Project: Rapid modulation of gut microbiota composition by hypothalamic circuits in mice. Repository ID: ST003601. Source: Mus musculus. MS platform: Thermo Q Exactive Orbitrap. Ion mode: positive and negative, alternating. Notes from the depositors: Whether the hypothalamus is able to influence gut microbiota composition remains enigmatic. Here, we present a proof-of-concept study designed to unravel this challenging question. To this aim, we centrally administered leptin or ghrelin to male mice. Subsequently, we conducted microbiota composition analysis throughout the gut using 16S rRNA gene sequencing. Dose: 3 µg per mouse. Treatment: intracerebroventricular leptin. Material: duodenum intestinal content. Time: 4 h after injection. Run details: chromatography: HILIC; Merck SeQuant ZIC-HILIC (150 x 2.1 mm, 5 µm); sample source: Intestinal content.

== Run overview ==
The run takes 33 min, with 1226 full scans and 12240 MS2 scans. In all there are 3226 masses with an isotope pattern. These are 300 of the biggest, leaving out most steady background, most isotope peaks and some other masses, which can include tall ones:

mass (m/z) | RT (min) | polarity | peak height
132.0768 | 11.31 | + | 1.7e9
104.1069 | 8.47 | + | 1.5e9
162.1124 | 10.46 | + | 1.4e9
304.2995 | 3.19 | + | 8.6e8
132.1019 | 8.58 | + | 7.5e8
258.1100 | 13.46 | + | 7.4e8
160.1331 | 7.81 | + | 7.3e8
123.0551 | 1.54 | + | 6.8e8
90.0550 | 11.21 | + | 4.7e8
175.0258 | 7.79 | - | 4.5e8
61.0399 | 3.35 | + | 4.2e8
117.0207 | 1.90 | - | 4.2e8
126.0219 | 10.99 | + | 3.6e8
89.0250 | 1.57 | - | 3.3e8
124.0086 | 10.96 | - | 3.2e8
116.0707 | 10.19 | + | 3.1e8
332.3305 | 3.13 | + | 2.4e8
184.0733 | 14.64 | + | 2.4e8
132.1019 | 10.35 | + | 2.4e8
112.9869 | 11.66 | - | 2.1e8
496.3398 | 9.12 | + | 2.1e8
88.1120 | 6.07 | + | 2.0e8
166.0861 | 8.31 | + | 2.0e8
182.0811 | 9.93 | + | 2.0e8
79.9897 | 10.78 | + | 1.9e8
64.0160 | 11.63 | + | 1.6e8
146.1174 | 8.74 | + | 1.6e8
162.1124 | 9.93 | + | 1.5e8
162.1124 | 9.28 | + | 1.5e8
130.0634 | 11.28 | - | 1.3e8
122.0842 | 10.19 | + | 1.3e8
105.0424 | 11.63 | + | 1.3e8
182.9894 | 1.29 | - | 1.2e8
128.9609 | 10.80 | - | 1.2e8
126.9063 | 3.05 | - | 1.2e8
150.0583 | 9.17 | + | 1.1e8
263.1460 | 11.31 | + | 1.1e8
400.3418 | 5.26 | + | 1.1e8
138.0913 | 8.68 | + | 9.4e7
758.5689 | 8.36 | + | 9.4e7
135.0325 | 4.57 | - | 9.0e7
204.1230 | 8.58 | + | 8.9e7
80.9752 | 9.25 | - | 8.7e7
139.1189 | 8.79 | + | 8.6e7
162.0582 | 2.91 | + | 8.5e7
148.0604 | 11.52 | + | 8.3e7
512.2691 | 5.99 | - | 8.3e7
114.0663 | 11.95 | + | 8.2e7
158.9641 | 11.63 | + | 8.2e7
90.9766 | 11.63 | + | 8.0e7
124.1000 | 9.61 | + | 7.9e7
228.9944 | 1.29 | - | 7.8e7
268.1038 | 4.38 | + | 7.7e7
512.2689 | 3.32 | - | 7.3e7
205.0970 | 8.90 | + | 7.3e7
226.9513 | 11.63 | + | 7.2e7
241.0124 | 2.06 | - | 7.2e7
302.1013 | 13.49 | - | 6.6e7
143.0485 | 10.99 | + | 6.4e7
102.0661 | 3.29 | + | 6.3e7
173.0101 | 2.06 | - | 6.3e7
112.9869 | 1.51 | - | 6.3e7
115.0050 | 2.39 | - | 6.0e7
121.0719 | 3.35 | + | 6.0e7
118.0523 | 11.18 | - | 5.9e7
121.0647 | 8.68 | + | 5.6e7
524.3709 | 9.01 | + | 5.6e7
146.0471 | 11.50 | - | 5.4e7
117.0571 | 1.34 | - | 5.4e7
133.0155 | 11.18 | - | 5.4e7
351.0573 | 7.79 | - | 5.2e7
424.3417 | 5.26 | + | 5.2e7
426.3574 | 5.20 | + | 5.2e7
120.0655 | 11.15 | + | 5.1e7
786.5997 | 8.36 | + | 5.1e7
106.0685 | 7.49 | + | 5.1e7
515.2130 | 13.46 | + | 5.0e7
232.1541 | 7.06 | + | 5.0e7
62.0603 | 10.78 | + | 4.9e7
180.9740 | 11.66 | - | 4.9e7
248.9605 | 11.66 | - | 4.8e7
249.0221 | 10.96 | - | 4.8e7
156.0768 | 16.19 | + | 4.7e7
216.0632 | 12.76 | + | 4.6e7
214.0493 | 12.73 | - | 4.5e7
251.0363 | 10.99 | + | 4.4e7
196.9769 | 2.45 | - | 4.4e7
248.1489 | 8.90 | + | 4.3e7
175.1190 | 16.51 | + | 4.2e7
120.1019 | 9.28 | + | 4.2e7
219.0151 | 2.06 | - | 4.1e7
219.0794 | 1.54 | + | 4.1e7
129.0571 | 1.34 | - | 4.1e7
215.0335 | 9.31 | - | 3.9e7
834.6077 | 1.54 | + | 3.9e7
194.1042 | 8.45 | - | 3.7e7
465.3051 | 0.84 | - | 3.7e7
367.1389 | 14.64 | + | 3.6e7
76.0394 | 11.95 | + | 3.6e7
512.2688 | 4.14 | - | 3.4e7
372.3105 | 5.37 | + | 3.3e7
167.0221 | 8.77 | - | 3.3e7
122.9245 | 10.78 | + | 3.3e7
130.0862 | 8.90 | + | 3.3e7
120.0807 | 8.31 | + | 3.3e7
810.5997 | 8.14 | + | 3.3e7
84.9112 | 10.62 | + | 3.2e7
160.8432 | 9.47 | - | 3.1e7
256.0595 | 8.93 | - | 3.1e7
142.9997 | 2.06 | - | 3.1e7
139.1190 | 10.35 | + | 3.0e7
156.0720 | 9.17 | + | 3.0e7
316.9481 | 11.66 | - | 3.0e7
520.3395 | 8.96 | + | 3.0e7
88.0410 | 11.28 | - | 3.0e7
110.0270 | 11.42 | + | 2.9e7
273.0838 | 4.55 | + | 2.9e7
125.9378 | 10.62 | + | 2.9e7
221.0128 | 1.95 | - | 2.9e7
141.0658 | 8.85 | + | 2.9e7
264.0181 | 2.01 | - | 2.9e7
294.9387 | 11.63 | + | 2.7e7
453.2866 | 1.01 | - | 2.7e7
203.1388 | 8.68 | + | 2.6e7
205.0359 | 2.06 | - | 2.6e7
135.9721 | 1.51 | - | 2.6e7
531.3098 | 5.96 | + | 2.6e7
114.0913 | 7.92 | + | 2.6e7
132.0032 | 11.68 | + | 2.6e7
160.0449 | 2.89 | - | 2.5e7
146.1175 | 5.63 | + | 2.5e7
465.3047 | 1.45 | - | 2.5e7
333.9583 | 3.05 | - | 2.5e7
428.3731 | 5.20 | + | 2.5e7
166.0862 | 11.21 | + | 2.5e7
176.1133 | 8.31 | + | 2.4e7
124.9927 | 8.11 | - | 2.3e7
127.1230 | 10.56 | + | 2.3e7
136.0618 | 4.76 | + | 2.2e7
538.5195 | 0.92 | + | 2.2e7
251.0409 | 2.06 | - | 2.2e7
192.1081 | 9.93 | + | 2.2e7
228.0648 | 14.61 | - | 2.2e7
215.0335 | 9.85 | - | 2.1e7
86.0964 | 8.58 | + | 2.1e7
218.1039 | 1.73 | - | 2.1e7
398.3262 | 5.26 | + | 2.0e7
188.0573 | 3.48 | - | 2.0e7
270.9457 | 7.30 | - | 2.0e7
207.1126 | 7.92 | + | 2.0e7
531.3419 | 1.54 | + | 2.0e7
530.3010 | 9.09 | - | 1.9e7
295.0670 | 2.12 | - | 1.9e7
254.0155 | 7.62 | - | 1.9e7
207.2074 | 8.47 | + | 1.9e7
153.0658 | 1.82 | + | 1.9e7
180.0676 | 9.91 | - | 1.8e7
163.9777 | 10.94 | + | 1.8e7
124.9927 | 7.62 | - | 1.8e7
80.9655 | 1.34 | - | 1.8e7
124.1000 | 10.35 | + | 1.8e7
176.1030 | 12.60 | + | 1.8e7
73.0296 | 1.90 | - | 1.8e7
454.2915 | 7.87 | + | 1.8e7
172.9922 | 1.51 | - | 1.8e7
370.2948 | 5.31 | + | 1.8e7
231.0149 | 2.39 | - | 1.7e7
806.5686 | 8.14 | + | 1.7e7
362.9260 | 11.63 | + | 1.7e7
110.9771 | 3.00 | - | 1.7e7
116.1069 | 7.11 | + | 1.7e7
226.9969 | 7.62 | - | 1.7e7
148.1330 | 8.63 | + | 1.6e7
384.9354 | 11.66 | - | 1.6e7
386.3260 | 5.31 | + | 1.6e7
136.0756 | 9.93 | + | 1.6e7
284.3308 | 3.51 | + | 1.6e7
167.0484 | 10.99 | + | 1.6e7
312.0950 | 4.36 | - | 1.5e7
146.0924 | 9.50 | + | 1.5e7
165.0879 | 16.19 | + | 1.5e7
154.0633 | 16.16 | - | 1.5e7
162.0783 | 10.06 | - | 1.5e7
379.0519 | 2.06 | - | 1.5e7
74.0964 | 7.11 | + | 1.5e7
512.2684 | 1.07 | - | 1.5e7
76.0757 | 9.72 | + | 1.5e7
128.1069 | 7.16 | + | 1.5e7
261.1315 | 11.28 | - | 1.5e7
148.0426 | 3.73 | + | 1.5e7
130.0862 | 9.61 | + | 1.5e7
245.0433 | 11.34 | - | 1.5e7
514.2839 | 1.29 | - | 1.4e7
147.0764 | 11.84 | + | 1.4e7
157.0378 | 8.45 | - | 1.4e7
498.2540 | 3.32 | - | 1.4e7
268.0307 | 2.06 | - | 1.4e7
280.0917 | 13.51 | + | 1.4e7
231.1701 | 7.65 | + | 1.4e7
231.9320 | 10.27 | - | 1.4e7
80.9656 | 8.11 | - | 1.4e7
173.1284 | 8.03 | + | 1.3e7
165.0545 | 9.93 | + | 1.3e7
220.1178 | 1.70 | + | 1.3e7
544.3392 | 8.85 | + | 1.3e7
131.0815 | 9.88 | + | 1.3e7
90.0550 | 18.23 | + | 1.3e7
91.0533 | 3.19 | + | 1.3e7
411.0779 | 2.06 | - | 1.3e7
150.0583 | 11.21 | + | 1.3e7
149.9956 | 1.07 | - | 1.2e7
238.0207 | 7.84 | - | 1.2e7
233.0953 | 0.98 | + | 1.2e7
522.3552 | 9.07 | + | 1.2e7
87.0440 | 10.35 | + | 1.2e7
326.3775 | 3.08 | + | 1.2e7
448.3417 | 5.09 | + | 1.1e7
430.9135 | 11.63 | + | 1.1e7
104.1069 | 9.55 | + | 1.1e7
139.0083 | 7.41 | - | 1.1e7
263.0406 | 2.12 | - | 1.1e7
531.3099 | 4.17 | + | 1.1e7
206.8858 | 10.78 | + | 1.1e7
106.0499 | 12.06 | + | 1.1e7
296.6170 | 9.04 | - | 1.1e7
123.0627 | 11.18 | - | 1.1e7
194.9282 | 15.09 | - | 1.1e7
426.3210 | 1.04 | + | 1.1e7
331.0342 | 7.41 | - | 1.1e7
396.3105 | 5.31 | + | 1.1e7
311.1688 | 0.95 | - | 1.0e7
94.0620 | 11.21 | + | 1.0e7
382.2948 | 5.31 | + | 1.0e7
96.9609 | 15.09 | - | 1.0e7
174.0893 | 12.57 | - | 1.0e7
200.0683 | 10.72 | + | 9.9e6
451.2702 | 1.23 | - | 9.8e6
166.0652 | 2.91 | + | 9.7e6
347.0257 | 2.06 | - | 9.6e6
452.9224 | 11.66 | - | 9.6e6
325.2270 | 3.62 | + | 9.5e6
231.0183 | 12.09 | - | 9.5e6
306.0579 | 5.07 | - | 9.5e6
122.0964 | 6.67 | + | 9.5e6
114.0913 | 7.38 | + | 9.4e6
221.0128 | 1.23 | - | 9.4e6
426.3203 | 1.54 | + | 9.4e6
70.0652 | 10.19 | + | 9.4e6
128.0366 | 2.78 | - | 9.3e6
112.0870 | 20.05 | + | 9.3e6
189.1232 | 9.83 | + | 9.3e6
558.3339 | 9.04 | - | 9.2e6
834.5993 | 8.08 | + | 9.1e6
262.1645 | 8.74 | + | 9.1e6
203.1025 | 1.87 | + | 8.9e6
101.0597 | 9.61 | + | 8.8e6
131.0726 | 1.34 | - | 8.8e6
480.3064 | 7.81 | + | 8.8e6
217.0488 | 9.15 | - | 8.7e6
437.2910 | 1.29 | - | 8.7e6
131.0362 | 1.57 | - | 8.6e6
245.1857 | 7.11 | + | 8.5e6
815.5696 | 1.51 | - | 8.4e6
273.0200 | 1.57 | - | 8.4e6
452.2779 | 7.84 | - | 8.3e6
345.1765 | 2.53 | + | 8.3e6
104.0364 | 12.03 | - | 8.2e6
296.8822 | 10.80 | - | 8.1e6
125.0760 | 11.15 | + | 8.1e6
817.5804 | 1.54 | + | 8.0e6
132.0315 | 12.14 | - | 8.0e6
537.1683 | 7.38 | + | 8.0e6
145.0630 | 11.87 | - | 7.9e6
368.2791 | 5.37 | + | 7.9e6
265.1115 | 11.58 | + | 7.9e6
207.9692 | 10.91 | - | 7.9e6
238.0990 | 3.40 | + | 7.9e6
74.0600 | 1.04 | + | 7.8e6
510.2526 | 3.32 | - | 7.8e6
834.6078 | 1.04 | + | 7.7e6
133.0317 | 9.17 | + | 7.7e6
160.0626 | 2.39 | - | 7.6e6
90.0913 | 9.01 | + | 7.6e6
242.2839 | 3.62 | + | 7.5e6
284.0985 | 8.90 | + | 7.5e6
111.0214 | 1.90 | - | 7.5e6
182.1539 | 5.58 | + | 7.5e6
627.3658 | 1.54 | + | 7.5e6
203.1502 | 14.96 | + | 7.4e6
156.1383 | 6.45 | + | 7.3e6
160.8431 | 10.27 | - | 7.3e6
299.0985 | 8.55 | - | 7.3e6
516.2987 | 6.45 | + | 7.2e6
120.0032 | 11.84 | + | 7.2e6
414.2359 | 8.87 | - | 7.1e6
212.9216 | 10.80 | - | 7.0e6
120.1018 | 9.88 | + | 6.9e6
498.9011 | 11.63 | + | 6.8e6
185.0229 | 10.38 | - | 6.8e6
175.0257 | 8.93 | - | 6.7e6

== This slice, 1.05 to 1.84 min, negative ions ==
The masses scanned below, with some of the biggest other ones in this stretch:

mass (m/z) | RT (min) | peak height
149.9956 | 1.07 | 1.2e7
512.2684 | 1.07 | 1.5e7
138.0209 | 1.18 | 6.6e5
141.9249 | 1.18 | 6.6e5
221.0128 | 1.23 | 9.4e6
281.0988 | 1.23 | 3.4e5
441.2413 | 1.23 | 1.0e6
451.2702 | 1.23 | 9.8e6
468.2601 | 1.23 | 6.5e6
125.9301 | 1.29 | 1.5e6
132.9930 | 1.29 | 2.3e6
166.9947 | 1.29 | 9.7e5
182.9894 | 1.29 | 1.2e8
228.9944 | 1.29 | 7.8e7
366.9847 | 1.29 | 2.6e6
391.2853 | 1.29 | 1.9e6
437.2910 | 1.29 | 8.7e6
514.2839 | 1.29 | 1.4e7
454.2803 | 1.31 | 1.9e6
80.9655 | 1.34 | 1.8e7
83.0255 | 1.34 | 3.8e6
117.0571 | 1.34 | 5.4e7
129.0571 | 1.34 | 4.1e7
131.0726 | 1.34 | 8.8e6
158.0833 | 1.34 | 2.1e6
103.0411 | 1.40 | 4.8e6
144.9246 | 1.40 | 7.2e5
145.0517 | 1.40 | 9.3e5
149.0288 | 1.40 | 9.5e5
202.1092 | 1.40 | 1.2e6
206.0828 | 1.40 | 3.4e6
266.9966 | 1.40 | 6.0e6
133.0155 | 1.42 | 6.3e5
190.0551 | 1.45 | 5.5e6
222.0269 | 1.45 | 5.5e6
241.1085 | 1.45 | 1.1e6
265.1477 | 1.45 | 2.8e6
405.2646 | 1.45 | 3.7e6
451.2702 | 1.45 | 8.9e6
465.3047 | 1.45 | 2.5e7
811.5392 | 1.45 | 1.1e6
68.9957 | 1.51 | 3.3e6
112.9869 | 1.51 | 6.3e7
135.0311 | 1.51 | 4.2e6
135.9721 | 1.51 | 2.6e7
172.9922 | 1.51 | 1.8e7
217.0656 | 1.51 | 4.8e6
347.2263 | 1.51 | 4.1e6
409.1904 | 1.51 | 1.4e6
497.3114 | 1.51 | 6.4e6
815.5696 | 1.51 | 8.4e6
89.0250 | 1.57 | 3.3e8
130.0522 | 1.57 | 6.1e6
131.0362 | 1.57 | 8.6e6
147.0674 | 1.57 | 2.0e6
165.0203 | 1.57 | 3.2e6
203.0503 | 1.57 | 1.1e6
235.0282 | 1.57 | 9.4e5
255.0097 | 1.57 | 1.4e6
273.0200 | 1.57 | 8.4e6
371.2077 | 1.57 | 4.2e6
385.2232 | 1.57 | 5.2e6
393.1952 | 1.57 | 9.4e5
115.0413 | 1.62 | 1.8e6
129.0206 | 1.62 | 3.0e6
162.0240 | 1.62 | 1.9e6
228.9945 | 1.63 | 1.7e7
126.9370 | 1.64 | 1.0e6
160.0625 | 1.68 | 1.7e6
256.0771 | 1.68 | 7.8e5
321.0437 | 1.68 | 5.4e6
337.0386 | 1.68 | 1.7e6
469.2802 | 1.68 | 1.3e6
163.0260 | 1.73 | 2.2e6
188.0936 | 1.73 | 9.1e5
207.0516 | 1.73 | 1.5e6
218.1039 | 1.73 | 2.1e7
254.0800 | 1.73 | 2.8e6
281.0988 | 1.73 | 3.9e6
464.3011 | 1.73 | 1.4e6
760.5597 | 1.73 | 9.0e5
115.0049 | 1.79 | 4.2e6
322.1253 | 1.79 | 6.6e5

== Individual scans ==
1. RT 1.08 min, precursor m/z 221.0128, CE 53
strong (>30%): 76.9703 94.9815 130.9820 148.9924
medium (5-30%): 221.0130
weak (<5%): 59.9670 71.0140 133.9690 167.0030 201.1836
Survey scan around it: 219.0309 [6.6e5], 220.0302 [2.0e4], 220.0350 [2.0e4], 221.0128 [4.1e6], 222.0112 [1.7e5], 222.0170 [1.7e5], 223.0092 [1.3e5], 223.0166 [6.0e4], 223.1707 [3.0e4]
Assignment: Likely inorganic or metal-containing ion.

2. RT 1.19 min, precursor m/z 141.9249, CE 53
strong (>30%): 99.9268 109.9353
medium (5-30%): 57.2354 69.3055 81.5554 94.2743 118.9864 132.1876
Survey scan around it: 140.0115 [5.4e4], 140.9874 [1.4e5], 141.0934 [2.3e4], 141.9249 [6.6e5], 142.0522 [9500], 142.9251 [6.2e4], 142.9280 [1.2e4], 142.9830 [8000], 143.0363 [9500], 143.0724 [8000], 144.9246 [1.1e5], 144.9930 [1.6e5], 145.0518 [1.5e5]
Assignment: Likely inorganic or metal-containing ion. This scan alone may not settle the call.

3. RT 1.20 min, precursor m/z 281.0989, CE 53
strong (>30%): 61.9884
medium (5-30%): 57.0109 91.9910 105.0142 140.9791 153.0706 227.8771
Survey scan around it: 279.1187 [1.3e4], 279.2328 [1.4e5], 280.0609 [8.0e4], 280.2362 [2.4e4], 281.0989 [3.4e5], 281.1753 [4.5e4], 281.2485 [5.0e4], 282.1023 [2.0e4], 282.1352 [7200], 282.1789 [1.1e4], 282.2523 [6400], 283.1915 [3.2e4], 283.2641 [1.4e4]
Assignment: Tentative composition C9H17N2O8-.

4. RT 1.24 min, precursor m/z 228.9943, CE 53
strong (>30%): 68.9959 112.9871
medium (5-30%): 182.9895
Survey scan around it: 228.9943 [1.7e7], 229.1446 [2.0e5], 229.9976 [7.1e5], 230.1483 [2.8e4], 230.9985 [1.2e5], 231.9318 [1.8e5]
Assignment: Composition C4H3F6O4-; not identified further. Class: Organooxygen compounds.
Fragment ions:
68.9959: CF3- (loss of C3H3F3O4)
182.9895: C3HF6O2- (loss of CH2O2)

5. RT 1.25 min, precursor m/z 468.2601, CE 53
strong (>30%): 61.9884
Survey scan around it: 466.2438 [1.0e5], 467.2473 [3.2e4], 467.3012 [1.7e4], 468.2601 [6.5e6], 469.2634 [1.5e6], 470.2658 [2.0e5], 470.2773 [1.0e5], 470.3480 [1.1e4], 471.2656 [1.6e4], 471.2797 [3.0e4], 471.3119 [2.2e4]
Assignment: Tentative composition C24H38NO8-. This scan alone may not settle the call.

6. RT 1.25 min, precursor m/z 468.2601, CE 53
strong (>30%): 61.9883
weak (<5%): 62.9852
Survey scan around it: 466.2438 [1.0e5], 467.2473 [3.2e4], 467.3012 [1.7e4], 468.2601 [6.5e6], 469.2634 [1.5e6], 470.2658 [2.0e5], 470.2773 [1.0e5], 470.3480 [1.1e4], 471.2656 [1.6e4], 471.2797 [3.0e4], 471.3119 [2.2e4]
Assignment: Tentative composition C24H38NO8-.

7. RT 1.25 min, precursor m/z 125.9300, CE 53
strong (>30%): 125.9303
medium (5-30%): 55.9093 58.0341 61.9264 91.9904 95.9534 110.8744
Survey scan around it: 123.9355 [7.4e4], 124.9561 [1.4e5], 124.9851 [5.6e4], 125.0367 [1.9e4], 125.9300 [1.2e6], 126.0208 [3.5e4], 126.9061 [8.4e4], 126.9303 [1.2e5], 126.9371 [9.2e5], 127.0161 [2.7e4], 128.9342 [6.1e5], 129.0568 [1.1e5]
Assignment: Likely inorganic or metal-containing ion. This scan alone may not settle the call.

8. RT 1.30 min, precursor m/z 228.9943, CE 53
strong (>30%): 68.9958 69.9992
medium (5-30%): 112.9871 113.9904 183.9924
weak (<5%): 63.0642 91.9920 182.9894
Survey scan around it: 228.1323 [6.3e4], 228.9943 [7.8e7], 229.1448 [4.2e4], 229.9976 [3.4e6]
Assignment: Composition C4H3F6O4-; not identified further. Class: Organooxygen compounds. This scan alone may not settle the call.
Fragment ions:
68.9958: CF3- (loss of C3H3F3O4)

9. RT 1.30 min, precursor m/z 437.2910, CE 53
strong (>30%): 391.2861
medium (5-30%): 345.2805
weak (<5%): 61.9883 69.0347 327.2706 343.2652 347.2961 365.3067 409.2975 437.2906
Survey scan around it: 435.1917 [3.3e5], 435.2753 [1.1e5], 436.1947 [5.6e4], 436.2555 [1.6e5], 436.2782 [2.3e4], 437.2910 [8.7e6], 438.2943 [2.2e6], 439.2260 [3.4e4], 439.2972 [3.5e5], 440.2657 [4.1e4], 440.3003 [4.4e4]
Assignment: Putatively Deoxycholic acid (C24H40O4, [M+HCOO]-): CC(CCC(=O)O)C1CCC2C3CCC4CC(O)CCC4(C)C3CC(O)C12C Alternative with the same formula: Isodeoxycholic acid (CC(CCC(=O)O)C1CCC2C3C(O)CC4CCCCC4(C)C3CC(O)C12C). Class: Lipids and lipid-like molecules > Steroids and steroid derivatives.
Fragment ions:
327.2706: C23H35O- (loss of C2H6O5)
343.2652: C23H35O2- (loss of C2H6O4)
345.2805: C23H37O2- (loss of C2H4O4)
347.2961: C23H39O2- (loss of C2H2O4)
391.2861: C24H39O4- (loss of CH2O2)
437.2906: C25H41O6- precursor

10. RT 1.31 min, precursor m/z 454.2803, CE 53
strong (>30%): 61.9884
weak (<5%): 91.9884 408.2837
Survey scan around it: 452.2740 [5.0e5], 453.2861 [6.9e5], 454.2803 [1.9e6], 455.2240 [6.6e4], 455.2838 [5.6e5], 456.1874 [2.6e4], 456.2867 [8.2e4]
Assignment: Tentative composition C24H40NO7-. This scan alone may not settle the call.

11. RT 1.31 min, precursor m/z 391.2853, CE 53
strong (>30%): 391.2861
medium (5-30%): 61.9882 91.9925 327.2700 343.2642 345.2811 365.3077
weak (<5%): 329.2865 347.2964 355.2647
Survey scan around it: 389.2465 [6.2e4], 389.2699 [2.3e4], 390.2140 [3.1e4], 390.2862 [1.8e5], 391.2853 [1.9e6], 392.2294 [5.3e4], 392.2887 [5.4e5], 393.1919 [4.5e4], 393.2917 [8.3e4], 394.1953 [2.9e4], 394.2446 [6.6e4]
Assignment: Elutes with scan 9, and together they fit one molecule, C24H40O4, as [M+HCOO]- there and [M-H]- here. That would make the ion C24H39O4-.
Fragment ions:
327.2700: C23H35O- (loss of CH2O2 + H2O)
343.2642: C23H35O2- (loss of CH4O2)
345.2811: C23H37O2- (loss of CH2O2)
347.2964: C23H39O2- (loss of CO2)
355.2647: C24H35O2- (loss of 2 H2O)
391.2861: C24H39O4- precursor

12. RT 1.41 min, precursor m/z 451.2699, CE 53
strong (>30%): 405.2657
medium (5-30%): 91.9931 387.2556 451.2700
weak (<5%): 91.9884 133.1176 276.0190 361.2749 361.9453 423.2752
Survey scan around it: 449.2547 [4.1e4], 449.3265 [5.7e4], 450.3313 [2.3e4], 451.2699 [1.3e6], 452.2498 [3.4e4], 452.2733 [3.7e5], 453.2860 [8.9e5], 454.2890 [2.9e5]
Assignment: Composition C25H39O7-; not identified further. Class: Steroids and steroid derivatives.
Fragment ions:
361.2749: C23H37O3- (loss of C2H2O4)
387.2556: C24H35O4- (loss of CH2O2 + H2O)
405.2657: C24H37O5- (loss of CH2O2)
423.2752: C24H39O6- (loss of CO)
451.2700: C25H39O7- precursor

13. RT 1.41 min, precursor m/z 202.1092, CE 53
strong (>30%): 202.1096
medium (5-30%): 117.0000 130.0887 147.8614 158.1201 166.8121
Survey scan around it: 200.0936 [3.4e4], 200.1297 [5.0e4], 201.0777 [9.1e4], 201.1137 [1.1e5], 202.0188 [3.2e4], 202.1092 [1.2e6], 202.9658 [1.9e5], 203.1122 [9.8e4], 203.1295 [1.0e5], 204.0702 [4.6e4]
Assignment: Composition C9H16NO4-; not identified further. This scan alone may not settle the call.

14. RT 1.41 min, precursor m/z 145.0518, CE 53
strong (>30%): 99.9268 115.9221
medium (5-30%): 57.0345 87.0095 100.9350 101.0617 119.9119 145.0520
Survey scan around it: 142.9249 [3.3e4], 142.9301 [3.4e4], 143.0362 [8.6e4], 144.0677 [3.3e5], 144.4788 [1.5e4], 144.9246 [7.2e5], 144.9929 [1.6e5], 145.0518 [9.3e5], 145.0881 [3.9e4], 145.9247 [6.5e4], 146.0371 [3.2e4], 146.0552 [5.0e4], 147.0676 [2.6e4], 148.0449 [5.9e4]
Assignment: Tentative composition C7H5N4-. The call may need more than this one scan. Some main peaks are unassigned, so the spectrum may be mixed.

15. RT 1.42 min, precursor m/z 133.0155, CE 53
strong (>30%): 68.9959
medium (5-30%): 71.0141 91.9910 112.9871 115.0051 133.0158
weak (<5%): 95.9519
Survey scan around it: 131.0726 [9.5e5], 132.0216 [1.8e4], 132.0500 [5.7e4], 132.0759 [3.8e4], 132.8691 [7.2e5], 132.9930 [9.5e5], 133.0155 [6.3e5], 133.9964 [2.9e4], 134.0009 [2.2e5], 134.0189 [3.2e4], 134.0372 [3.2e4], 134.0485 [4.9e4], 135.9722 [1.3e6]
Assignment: Fragments with one fitting formula: 71.0141 C3H3O2-. The spectrum may be mixed.

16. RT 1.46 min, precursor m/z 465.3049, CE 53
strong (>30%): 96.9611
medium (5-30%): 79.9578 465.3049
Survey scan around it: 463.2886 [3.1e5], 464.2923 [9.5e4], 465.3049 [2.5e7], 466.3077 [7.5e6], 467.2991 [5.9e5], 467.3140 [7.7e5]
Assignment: [M-H]- of C27H46O4S; probably cholesterol sulfate, CC(C)CCCC(C)C1CCC2C3CC=C4CC(OS(=O)(=O)O)CCC4(C)C3CCC12C or a near isomer. Class: Steroids and steroid derivatives. This scan alone may not settle the call.
Fragment ions:
96.9611: HO4S-
465.3049: C27H45O4S- precursor
Candidates for C27H46O4S [M-H]-, with the chance of each:
cholesterol sulfate, CC(C)CCCC(C)C1CCC2C3CC=C4CC(OS(=O)(=O)O)CCC4(C)C3CCC12C (42%)
none of these (58%)

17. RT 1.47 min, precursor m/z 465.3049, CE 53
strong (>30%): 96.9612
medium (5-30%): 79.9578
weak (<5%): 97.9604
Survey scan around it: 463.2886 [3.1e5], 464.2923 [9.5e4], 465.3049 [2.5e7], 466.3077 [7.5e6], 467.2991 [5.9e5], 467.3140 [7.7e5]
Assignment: [M-H]- of C27H46O4S; probably cholesterol sulfate, CC(C)CCCC(C)C1CCC2C3CC=C4CC(OS(=O)(=O)O)CCC4(C)C3CCC12C or a near isomer. Class: Steroids and steroid derivatives. This scan alone may not settle the call.
Fragment ions:
96.9612: HO4S-
Candidates for C27H46O4S [M-H]-, with the chance of each:
cholesterol sulfate, CC(C)CCCC(C)C1CCC2C3CC=C4CC(OS(=O)(=O)O)CCC4(C)C3CCC12C (46%)
none of these (54%)

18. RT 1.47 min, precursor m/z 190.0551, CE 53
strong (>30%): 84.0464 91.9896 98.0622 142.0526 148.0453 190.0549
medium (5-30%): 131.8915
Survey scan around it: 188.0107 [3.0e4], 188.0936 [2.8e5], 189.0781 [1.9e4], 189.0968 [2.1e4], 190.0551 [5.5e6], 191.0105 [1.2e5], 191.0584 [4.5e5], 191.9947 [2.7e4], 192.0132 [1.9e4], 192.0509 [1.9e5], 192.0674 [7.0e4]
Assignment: Losses from the precursor: C2H2O to 148.0453, CH4S to 142.0526.

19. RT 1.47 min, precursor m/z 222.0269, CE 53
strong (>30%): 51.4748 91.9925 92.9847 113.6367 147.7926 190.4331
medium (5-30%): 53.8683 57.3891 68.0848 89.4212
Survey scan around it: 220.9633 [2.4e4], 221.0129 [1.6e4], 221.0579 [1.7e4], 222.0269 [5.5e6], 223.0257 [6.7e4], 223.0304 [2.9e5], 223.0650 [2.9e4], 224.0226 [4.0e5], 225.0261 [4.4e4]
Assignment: Composition C7H12NO3S2-; not identified further. This scan alone may not settle the call. Some main peaks are unassigned, so the spectrum may be mixed.

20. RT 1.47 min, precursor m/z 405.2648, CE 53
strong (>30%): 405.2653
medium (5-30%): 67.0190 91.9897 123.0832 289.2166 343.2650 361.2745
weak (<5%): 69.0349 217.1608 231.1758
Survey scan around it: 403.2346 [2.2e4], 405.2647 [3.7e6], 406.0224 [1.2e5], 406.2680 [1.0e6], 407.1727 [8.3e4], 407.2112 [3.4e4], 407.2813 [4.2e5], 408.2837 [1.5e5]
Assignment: Appears at about the same time as scan 12, and together they fit one molecule, C24H38O5, as [M+HCOO]- there and [M-H]- here. The ion is then C24H37O5-.
Fragment ions:
67.0190: C4H3O-
69.0349: C4H5O-
217.1608: C15H21O- (loss of C9H16O4)
231.1758: C16H23O- (loss of C8H14O4)
289.2166: C19H29O2- (loss of C5H8O3)
343.2650: C23H35O2- (loss of CH2O3)
361.2745: C23H37O3- (loss of CO2)
405.2653: C24H37O5- precursor

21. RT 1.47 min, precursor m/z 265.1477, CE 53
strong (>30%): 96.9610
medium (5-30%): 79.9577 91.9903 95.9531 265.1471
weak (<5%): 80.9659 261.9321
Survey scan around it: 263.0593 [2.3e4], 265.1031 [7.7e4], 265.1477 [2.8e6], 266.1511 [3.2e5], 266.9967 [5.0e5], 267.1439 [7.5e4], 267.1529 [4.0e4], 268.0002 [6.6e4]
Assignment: [M-H]- of C12H26O4S; probably Dodecyl sulfate, CCCCCCCCCCCCOS(=O)(=O)O or a near isomer. Class: Organic sulfuric acids and derivatives.
Fragment ions:
96.9610: HO4S- (loss of C12H24)
265.1471: C12H25O4S- precursor
Candidates for C12H26O4S [M-H]-, with the chance of each:
Dodecyl sulfate, CCCCCCCCCCCCOS(=O)(=O)O (46%)
none of these (54%)

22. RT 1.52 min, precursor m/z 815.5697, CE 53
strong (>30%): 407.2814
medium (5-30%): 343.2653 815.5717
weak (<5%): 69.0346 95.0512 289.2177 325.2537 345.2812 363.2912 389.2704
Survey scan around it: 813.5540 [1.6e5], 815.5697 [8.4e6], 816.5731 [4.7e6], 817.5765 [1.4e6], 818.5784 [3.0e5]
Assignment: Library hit: cholic acid; C24H40O5; [2M-H]-; CC(CCC(=O)O)C1CCC2C3C(O)CC4CC(O)CCC4(C)C3CC(O)C12C. Compound class: Lipids and lipid-like molecules / Steroids and steroid derivatives.
Fragment ions:
69.0346: C4H5O-
95.0512: C6H7O-
289.2177: C19H29O2-
325.2537: C23H33O-
343.2653: C23H35O2-
345.2812: C23H37O2-
363.2912: C23H39O3- from *CCC(C)C1CCC2C3C(O)CC4CC(O)CCC4(C)C3CC(O)C12C
389.2704: C24H37O4-
407.2814: C24H39O5-
815.5717: C48H79O10- precursor

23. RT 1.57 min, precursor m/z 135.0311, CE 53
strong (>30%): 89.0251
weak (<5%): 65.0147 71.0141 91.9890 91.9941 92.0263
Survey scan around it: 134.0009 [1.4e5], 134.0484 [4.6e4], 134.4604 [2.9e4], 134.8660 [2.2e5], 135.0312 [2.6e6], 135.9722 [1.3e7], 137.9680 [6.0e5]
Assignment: Tentative composition C5H3N4O-. The call may need more than this one scan.

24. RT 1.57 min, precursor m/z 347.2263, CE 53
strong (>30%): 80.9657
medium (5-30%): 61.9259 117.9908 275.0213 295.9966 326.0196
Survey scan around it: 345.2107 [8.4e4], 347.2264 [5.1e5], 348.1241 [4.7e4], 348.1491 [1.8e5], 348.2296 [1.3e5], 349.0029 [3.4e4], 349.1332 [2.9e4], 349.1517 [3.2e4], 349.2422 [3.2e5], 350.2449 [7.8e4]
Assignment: Candidate ion formulas, none certain: C18H35O4S-, score 0.21.

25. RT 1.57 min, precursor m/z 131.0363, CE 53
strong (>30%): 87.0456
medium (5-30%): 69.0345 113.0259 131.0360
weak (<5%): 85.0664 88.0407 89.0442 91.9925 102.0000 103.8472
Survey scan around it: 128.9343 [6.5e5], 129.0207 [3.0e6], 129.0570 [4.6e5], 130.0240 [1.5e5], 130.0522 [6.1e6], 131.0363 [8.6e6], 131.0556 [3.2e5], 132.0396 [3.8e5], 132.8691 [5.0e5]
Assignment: Tentative composition C6H3N4-. The call may need more than this one scan.

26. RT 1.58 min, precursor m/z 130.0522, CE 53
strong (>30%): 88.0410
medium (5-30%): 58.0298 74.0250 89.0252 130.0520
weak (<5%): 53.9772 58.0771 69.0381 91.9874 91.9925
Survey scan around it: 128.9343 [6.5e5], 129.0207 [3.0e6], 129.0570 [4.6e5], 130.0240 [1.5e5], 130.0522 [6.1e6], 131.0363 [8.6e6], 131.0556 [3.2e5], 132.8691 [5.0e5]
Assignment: Losses from the precursor: C2H2O to 88.0410. Fragments with one fitting formula: 74.0250 C2H4NO2-, 58.0298 C2H4NO-.

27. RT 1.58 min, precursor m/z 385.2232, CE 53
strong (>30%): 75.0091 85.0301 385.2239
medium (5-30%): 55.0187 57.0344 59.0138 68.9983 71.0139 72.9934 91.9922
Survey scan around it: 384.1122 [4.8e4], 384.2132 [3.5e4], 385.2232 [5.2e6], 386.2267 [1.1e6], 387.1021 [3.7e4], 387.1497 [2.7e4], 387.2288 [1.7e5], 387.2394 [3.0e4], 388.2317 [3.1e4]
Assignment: Tentative composition C20H33O7-.
Fragment ions:
55.0187: C3H3O-
57.0344: C3H5O-
59.0138: C2H3O2-
68.9983: C3HO2-
71.0139: C3H3O2-
72.9934: C2HO3-
75.0091: C2H3O3-
85.0301: C4H5O2-
385.2239: C20H33O7- precursor

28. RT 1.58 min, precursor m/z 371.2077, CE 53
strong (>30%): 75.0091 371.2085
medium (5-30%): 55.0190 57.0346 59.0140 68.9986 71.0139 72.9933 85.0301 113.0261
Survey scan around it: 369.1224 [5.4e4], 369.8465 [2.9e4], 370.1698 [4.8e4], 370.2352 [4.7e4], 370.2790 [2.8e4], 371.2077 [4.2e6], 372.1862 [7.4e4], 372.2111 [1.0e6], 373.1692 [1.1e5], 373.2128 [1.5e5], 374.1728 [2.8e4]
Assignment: Tentative composition C19H31O7-.
Fragment ions:
55.0190: C3H3O-
57.0346: C3H5O-
59.0140: C2H3O2-
68.9986: C3HO2-
71.0139: C3H3O2-
72.9933: C2HO3-
75.0091: C2H3O3-
85.0301: C4H5O2-
371.2085: C19H31O7- precursor

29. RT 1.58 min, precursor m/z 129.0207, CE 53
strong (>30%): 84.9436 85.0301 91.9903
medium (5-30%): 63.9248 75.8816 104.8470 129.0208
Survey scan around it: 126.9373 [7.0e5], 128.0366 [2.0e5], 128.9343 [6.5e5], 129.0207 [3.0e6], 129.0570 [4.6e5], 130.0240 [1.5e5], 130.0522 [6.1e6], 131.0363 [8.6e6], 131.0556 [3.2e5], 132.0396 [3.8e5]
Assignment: Losses from the precursor: CO2 to 85.0301. Fragments with one fitting formula: 85.0301 C4H5O2-.

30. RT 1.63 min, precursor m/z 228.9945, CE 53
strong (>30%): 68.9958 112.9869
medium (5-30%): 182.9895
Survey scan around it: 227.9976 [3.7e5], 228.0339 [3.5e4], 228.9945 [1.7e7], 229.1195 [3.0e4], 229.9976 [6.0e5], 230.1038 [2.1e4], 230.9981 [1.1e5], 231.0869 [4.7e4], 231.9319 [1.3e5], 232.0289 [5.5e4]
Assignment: Composition C4H3F6O4-; not identified further. Class: Organooxygen compounds.
Fragment ions:
68.9958: CF3- (loss of C3H3F3O4)
182.9895: C3HF6O2- (loss of CH2O2)

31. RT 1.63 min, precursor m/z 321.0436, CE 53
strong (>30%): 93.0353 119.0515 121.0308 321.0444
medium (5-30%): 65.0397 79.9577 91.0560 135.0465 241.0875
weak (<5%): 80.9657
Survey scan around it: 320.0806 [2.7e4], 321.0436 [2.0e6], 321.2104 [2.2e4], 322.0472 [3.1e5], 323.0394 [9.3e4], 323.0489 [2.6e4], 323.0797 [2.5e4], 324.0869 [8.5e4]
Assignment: Composition C15H13O6S-; not identified further.

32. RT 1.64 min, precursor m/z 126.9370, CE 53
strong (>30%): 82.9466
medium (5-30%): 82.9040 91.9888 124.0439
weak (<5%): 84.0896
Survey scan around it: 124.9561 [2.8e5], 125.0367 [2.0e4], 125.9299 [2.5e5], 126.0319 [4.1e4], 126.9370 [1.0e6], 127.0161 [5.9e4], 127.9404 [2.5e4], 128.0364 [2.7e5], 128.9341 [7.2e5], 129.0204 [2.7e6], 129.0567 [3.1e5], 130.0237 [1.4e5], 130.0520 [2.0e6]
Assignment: Likely inorganic or metal-containing ion.

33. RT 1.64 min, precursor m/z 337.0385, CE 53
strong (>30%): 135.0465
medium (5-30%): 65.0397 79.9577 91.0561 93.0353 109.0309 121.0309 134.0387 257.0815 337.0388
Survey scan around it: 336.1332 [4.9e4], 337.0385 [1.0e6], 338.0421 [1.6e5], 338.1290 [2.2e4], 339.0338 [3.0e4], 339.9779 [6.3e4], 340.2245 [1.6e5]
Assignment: C15H13O7S-; most likely C15H14O7S as [M-H]-. No structure assigned.

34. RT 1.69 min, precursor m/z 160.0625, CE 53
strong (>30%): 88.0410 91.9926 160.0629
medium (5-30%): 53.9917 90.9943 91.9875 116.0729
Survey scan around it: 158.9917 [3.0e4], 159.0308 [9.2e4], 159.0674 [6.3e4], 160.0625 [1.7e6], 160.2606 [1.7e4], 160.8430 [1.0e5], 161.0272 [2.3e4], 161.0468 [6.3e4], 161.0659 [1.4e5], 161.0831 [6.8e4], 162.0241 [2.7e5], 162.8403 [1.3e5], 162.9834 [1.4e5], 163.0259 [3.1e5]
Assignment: Losses from the precursor: CO2 to 116.0729. Fragments with one fitting formula: 88.0410 C3H6NO2-.

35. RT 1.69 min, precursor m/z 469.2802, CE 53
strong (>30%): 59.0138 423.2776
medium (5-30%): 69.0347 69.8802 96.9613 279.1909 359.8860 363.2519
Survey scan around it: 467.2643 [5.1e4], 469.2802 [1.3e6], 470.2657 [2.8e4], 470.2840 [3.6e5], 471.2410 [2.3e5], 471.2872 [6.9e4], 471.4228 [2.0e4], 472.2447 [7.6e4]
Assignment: Composition C25H41O8-; not identified further.

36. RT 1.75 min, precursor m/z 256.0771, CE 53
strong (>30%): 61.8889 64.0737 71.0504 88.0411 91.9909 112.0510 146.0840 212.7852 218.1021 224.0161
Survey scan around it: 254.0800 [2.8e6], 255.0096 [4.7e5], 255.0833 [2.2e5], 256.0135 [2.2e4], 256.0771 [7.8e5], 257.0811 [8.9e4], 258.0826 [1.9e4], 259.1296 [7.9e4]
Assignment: Composition C9H17ClNO5-; not identified further. The selected precursor is its M+2 isotope peak.

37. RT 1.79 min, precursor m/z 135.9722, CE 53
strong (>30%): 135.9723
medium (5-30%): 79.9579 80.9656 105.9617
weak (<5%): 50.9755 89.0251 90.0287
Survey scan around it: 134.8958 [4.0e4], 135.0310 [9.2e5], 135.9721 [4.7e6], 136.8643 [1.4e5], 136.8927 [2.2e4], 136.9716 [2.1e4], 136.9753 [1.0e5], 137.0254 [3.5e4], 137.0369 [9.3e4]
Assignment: Likely inorganic or metal-containing ion. This scan alone may not settle the call.

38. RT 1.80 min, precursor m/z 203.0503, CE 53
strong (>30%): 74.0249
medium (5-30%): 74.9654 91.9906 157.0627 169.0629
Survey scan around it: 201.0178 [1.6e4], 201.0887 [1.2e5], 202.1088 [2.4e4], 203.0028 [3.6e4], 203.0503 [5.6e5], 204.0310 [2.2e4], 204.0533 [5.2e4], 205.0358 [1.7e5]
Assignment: Losses from the precursor: H2S to 169.0629. Fragments with one fitting formula: 74.0249 C2H4NO2-. Possible markers: 74.0249 (glycinate).

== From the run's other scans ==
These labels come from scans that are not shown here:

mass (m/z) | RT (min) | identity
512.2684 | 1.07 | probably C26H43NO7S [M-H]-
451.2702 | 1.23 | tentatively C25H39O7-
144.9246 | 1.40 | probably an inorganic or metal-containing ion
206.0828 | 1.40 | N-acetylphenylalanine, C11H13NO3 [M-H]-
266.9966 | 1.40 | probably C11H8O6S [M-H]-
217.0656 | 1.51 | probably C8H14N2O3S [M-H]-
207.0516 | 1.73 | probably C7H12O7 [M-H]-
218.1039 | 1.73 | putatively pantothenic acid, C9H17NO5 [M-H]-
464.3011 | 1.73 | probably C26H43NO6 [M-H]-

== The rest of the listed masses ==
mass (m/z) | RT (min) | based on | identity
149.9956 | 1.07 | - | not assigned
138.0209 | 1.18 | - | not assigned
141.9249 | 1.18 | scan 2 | probably an inorganic or metal-containing ion
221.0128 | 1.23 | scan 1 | probably an inorganic or metal-containing ion
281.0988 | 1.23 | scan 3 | tentatively C9H17N2O8-
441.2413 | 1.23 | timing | probably [M+Cl]- of the molecule that gives 451.2702 (tentatively C24H38O5)
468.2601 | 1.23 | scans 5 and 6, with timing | probably [M+NO3]- of the molecule that gives 451.2702 (tentatively C24H38O5)
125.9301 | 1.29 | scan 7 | probably an inorganic or metal-containing ion
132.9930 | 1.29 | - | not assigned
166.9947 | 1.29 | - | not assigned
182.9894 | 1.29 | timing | probably an in-source fragment of the molecule that gives 228.9944 (C4H3F6O4-)
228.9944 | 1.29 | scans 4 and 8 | C4H3F6O4-
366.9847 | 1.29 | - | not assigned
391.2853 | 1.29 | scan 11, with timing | probably [M-H]- of the molecule that gives 437.2910 (putatively Deoxycholic acid or an isomer)
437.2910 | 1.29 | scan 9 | putatively Deoxycholic acid or an isomer, C24H40O4 [M+HCOO]-
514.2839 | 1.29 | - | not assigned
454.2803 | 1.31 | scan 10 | tentatively C24H40NO7-
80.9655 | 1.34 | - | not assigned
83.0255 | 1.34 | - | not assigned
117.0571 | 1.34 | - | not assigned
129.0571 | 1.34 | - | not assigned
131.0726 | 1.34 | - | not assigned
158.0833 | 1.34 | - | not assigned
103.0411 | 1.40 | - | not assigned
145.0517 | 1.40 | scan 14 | tentatively C7H5N4- (the spectrum may be mixed)
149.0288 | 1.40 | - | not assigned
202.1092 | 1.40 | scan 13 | probably C9H16NO4-
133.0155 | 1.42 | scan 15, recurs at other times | not assigned (perhaps background, or a peak's tail)
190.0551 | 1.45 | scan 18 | not assigned
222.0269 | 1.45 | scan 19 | probably C7H12NO3S2- (the spectrum may be mixed)
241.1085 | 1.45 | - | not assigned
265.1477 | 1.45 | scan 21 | likely Dodecyl sulfate or an isomer, C12H26O4S [M-H]-, usually a lab contaminant
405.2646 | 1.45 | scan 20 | probably C24H38O5 [M-H]-
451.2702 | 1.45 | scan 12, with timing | probably [M+HCOO]- of the molecule that gives 405.2646 (C24H38O5)
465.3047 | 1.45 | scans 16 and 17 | likely cholesterol sulfate or an isomer, C27H46O4S [M-H]-
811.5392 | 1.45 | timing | probably [2M-H]- of the molecule that gives 405.2646 (C24H38O5)
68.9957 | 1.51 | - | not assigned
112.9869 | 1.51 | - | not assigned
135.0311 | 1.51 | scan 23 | tentatively C5H3N4O-
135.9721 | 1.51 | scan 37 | probably an inorganic or metal-containing ion
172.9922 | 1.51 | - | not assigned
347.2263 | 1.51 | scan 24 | not assigned
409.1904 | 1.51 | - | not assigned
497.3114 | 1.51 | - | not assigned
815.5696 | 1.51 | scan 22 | putatively cholic acid, C24H40O5 [2M-H]-
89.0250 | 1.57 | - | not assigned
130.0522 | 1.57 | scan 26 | not assigned
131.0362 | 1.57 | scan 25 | tentatively C6H3N4-
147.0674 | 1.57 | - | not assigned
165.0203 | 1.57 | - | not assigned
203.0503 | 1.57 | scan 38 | not assigned
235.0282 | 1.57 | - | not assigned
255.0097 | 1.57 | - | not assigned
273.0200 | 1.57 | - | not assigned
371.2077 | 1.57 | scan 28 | tentatively C19H31O7-
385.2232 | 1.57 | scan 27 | tentatively C20H33O7-
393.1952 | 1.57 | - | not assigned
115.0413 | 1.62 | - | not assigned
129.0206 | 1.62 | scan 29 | not assigned
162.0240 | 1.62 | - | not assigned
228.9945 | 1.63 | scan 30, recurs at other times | C4H3F6O4- (perhaps background, or a peak's tail)
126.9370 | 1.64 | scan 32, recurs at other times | probably an inorganic or metal-containing ion (perhaps background, or a peak's tail)
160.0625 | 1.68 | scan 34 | not assigned
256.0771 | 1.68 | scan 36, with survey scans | probably an isotope peak of 254.0800
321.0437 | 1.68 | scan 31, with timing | probably C15H13O6S-, though it may just be [M+CF3COO]- of the molecule that gives 207.0516 (C7H12O7)
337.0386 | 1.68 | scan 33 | probably C15H14O7S [M-H]-
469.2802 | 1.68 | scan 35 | probably C25H41O8-
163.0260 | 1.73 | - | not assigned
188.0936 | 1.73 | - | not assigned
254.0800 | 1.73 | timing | probably [M+Cl]- of the molecule that gives 218.1039 (putatively pantothenic acid)
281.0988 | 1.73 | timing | probably [M+NO3]- of the molecule that gives 218.1039 (putatively pantothenic acid)
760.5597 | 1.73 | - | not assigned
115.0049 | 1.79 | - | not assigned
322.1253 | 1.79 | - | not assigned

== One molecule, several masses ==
- At 1.23 min, 3 masses probably come from one molecule, C24H38O5: 451.2702 [M+HCOO]-, 441.2413 [M+Cl]- and 468.2601 [M+NO3]-.
- At 1.29 min, 2 masses probably come from one molecule, putatively Deoxycholic acid or an isomer (C24H40O4): 437.2910 [M+HCOO]- and 391.2853 [M-H]-.
- At 1.45 min, 3 masses probably come from one molecule, C24H38O5: 405.2646 [M-H]-, 451.2702 [M+HCOO]- and 811.5392 [2M-H]-.
- At 1.73 min, 3 masses probably come from one molecule, putatively pantothenic acid (C9H17NO5): 218.1039 [M-H]-, 254.0800 [M+Cl]- and 281.0988 [M+NO3]-.